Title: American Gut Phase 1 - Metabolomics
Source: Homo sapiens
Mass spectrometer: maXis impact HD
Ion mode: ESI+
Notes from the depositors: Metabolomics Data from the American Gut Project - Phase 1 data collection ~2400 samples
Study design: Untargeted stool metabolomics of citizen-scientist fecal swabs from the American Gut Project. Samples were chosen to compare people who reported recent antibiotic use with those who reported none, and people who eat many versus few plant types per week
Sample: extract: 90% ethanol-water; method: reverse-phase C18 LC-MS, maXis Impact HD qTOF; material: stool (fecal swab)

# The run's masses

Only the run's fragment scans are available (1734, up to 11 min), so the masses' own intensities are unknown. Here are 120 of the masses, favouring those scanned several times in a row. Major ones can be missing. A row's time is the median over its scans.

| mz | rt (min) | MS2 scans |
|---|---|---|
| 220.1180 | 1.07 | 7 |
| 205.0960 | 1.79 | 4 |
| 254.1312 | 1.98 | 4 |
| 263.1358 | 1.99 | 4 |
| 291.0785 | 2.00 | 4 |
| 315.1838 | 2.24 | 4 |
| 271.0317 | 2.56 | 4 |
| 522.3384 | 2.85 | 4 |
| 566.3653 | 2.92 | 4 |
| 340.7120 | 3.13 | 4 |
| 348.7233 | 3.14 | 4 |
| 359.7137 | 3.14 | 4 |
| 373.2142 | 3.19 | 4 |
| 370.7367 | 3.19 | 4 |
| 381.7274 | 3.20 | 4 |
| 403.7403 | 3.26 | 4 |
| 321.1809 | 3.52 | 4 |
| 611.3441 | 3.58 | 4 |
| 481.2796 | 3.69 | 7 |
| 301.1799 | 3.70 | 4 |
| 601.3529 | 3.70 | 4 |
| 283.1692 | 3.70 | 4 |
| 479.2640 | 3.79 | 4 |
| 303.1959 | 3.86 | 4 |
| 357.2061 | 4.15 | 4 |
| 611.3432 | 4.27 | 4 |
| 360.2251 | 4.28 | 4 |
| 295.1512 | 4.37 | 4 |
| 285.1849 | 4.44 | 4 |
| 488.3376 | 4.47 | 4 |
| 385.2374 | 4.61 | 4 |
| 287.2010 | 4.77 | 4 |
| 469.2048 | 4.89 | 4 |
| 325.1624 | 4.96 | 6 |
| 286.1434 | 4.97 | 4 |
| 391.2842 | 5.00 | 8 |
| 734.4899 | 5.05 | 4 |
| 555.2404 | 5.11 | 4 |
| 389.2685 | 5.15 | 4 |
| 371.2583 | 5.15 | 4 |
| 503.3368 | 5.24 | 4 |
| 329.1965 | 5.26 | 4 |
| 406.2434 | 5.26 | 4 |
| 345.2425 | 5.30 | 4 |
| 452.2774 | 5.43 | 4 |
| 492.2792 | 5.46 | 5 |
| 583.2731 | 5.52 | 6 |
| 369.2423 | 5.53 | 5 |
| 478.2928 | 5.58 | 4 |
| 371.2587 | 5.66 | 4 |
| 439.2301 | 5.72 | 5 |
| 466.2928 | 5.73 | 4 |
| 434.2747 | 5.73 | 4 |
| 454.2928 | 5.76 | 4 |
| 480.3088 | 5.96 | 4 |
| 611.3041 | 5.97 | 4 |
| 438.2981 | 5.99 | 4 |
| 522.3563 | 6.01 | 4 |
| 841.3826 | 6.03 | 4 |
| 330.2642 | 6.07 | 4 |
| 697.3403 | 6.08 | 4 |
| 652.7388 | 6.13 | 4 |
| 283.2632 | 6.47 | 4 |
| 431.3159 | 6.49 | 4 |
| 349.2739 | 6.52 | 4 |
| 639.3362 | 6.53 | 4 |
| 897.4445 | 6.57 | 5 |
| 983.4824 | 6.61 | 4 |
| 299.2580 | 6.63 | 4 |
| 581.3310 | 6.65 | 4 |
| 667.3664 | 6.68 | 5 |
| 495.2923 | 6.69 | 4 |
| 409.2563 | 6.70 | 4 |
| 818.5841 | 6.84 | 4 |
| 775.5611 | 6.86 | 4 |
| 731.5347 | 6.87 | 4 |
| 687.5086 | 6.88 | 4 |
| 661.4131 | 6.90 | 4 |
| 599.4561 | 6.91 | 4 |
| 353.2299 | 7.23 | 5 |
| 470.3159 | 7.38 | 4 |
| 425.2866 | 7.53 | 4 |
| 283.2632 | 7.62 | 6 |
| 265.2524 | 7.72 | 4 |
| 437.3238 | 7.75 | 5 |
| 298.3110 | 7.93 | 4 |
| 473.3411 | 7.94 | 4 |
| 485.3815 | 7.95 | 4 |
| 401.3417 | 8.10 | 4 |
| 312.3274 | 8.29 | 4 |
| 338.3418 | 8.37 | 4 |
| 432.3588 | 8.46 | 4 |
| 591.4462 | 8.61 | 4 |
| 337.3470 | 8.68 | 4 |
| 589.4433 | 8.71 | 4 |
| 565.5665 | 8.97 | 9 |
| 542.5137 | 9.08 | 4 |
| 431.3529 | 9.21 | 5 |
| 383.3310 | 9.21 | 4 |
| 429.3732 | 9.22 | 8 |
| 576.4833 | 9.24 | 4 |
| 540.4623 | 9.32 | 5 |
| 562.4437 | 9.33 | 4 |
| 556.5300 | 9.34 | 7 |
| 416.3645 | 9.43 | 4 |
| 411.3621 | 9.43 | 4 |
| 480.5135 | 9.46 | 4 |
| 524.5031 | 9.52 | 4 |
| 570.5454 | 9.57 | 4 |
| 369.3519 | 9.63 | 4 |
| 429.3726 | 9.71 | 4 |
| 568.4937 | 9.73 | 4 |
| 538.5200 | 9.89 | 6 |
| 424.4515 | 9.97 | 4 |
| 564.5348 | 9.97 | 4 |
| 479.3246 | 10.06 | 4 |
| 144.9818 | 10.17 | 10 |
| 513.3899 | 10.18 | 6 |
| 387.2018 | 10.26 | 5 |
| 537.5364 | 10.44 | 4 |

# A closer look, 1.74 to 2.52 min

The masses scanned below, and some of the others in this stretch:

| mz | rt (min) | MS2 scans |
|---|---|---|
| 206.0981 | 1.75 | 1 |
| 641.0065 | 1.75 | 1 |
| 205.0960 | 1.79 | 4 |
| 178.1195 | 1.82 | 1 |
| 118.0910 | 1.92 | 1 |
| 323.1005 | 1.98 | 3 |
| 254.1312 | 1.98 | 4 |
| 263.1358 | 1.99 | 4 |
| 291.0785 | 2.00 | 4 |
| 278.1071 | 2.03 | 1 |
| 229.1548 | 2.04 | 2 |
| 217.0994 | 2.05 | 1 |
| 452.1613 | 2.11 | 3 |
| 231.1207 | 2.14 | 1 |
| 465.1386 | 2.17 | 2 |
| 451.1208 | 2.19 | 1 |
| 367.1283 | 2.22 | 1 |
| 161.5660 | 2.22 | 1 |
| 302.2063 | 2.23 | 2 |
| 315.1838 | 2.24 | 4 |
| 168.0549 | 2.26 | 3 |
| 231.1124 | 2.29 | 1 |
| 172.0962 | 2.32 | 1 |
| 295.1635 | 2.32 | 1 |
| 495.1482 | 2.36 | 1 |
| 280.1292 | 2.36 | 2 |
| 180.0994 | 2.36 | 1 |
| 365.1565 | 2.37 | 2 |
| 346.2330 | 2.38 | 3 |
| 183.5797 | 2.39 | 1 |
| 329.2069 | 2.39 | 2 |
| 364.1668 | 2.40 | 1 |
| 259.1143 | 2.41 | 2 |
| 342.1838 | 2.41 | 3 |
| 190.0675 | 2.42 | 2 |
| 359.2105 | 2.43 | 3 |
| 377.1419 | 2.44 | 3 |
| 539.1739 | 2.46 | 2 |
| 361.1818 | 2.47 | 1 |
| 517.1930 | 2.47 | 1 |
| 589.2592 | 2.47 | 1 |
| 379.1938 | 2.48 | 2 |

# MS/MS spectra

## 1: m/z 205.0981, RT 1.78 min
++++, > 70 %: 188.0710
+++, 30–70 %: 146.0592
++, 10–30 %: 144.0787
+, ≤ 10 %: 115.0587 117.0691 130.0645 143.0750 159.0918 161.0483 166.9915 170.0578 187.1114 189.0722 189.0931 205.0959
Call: Likely Tryptophan, NC(Cc1c[nH]c2ccccc12)C(=O)O (C11H12N2O2, [M+H]+). This scan alone may not settle the call.
Candidates for C11H12N2O2 [M+H]+, with the chance of each:
- 0.87 Tryptophan, NC(Cc1c[nH]c2ccccc12)C(=O)O
- 0.13 other
Fragment ions:
- 205.0959 precursor
- 188.0710 C11H10NO2+
- 159.0918 C10H11N2+ tryptophan immonium
- 146.0592 C9H8NO+
- 130.0645 C9H8N+ indolylmethyl (quinolinium)
- 117.0691 C9H9+

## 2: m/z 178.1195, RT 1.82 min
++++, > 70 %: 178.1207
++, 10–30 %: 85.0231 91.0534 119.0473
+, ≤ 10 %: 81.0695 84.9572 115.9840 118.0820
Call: Best ion formula, uncertain: C9H17NNaO+. Another ion of the same compound would help confirm this.
Fragment ions:
- 178.1207 precursor
- 119.0473 C6H8NaO+
- 91.0534 C7H7+
- 81.0695 C6H9+

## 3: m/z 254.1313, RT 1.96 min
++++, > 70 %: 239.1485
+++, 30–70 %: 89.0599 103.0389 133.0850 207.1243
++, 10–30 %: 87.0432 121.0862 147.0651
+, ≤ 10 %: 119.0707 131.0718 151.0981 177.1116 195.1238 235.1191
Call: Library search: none. No confident formula.

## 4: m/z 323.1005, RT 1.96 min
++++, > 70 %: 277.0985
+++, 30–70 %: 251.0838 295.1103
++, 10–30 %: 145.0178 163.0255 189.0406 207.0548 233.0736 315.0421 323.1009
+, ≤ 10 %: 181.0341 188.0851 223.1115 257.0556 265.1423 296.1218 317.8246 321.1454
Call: Best ion formula, uncertain: C18H15N2O4+. This scan alone may not settle the call.

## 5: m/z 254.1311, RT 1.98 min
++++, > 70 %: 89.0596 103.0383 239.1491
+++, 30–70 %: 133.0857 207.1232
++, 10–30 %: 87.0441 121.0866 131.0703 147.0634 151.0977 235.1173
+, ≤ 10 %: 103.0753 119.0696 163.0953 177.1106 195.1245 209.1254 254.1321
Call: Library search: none. No confident formula.

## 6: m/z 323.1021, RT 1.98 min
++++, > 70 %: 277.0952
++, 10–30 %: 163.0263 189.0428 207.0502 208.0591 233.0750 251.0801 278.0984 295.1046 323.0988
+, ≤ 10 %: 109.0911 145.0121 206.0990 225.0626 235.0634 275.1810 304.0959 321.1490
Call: Ion C18H15N2O4+, likely [M+H]+ of C18H14N2O4; structure open. This scan alone may not settle the call.
Fragment ions:
- 323.0988 precursor
- 277.0952 C17H13N2O2+
- 251.0801 C15H11N2O2+
- 208.0591 C10H10NO4+
- 189.0428 C10H7NO3+•
- 163.0263 C8H5NO3+•

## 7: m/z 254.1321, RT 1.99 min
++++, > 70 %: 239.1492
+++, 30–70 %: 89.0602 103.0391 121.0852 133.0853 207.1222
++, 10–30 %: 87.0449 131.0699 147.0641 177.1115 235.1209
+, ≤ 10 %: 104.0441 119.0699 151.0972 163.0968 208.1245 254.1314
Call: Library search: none. No confident formula. Small ions: 121.0852 C5H13O3+.

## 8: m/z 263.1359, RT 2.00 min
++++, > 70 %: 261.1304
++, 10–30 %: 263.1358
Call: Best ion formula, uncertain: C12H20N2NaO3+. Another ion of the same compound would help confirm this.

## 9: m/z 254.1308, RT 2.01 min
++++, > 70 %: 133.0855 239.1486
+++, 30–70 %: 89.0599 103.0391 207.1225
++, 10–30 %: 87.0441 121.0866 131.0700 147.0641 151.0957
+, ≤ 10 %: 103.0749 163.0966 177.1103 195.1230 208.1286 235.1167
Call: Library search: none. No confident formula.

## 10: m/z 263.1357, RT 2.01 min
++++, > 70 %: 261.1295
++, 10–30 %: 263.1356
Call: Best ion formula, uncertain: C12H20N2NaO3+. Another ion of the same compound would help confirm this.

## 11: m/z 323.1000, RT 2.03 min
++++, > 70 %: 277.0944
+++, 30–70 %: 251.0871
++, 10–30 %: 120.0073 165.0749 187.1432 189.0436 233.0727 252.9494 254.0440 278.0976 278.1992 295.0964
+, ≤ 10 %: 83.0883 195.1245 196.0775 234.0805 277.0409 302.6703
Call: Best ion formula, uncertain: C11H20N2O7P+.

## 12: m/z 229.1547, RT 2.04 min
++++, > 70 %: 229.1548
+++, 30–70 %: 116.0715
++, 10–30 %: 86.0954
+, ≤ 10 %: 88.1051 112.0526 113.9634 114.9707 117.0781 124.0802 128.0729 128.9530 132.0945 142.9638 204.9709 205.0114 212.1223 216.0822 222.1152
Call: Ion C11H21N2O3+, likely [M+H]+ of C11H20N2O3; structure open.

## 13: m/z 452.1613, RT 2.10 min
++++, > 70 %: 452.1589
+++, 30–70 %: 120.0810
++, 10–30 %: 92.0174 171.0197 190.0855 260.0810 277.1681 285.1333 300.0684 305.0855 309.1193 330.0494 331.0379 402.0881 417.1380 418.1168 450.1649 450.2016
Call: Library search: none. No confident formula. Small ions: 120.0810 C8H10N+. Commonly read as 120.0810 (phenylalanine immonium), though other structures fit.

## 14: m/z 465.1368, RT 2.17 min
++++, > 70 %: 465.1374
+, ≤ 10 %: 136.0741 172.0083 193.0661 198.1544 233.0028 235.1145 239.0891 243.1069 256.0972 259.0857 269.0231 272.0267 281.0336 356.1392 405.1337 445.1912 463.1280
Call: Best ion formula, uncertain: C20H26NaO11+. This scan alone may not settle the call.

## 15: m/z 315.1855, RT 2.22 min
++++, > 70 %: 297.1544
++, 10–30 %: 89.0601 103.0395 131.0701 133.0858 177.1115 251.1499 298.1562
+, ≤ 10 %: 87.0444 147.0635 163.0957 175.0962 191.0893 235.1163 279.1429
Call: Reads as magnesium adduct ion (MgC15H31O3S+).

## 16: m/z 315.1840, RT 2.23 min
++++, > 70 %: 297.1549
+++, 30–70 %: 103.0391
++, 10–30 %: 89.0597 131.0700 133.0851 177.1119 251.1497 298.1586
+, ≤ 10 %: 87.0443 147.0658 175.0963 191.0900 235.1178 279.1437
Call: Reads as magnesium adduct ion (MgC15H31O3S+).

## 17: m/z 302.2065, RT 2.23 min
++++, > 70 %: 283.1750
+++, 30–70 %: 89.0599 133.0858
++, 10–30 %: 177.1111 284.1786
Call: Reads as magnesium adduct ion (MgC16H31O2Na+).

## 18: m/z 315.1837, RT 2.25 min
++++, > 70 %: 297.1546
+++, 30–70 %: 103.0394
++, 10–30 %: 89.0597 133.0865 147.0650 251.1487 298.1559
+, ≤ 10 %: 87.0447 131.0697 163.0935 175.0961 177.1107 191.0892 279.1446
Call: Reads as magnesium adduct ion (MgC15H31O3S+).

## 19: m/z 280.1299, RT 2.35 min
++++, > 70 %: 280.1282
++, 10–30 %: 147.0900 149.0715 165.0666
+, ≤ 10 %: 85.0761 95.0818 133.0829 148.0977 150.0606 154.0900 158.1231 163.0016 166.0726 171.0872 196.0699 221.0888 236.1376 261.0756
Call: Best ion formula, uncertain: C13H18N3O4+. This scan alone may not settle the call.

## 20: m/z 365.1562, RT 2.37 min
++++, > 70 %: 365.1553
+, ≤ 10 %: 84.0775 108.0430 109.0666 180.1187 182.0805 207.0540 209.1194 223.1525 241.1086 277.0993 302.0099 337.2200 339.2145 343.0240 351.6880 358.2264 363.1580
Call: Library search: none. No confident formula.

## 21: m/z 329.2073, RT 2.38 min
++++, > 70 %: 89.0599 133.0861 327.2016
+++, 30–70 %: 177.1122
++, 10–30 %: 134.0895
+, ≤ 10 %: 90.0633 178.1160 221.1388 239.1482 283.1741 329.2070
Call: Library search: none. No confident formula. Small ions: 133.0861 C6H13O3+, 89.0599 C4H9O2+. Commonly read as 133.0861 (polyethylene glycol unit), 89.0599 (polyethylene glycol unit), though other structures fit.

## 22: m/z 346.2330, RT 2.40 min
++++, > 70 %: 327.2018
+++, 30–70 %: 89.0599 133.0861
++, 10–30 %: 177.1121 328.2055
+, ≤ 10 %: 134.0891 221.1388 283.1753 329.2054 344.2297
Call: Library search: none. No confident formula. Small ions: 133.0861 C6H13O3+, 89.0599 C4H9O2+. Commonly read as 133.0861 (polyethylene glycol unit), 89.0599 (polyethylene glycol unit), though other structures fit.

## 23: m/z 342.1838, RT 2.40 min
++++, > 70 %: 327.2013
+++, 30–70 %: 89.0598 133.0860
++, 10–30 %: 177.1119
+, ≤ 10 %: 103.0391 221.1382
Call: Reads as magnesium adduct ion (MgC18H28N3S+).

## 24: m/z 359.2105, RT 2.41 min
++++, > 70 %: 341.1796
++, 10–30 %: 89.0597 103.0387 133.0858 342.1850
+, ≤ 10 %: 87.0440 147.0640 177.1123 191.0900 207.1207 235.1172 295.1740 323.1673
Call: Reads as magnesium adduct ion (MgC17H35O4S+).

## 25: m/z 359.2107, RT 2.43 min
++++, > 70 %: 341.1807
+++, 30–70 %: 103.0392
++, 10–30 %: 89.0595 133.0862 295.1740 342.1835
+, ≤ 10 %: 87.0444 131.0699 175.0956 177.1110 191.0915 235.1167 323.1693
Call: Reads as magnesium adduct ion (MgC17H35O4S+).

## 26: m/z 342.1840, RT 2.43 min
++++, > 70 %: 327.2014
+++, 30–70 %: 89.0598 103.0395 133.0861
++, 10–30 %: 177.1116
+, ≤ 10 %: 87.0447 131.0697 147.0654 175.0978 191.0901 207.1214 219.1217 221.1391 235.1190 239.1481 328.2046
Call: Reads as magnesium adduct ion (MgC18H28N3S+).

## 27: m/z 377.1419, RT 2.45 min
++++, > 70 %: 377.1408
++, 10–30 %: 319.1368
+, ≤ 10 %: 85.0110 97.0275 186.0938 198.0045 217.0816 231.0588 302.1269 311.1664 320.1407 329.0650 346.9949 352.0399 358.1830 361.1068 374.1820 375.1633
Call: Best ion formula, uncertain: C14H26NaO10+. This scan alone may not settle the call.
Fragment ions:
- 377.1408 precursor
- 97.0275 C5H5O2+

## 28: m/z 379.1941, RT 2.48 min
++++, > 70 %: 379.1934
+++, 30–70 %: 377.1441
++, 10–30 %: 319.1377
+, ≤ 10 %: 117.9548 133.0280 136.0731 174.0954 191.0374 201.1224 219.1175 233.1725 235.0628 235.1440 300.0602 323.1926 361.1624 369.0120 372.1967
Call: Best ion formula, uncertain: C15H32NaO9+. Another ion of the same compound would help confirm this.

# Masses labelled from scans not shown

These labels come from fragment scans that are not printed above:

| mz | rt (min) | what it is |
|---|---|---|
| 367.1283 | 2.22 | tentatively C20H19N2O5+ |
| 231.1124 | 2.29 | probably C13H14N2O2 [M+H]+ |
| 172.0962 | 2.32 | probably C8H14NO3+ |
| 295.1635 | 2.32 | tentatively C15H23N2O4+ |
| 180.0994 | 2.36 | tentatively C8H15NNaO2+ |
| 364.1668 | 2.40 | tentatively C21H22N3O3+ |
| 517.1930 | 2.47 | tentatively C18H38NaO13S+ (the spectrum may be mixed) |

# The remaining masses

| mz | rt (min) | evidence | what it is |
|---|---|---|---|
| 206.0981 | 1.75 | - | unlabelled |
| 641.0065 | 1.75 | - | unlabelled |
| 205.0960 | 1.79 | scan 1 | likely Tryptophan, C11H12N2O2 [M+H]+ |
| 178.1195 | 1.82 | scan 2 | tentatively C9H17NNaO+ |
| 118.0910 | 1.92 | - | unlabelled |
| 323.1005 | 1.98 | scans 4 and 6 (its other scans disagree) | probably C18H14N2O4 [M+H]+ |
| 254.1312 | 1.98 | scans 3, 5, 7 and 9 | unlabelled |
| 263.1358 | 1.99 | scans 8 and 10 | tentatively C12H20N2NaO3+ |
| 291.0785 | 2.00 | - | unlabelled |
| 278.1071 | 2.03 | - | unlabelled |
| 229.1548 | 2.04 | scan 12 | probably C11H20N2O3 [M+H]+ |
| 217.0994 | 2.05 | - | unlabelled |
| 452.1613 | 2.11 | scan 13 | unlabelled |
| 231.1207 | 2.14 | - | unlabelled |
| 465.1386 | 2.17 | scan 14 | tentatively C20H26NaO11+ |
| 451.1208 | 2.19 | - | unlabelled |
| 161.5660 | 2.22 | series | probably an ethoxylated polymer, in a series with steps of C2H4O |
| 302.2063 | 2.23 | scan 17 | probably a magnesium adduct ion |
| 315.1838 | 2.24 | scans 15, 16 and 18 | probably a magnesium adduct ion, in a PEG-type series, so probably a contaminant |
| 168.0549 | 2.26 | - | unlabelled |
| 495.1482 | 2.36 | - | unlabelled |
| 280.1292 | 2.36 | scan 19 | tentatively C13H18N3O4+ |
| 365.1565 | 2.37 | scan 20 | unlabelled |
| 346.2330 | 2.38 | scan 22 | unlabelled |
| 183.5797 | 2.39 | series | probably an ethoxylated polymer, in a series with steps of C2H4O |
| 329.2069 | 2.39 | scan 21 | unlabelled |
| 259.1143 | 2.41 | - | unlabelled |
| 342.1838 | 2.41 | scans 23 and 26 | probably a magnesium adduct ion, in a PEG-type series, so probably a contaminant |
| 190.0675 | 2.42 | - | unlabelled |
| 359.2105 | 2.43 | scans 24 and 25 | probably a magnesium adduct ion, in a PEG-type series, so probably a contaminant |
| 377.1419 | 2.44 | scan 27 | tentatively C14H26NaO10+ |
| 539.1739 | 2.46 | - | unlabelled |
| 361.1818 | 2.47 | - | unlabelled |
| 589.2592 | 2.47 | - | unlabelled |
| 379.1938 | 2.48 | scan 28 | tentatively C15H32NaO9+ |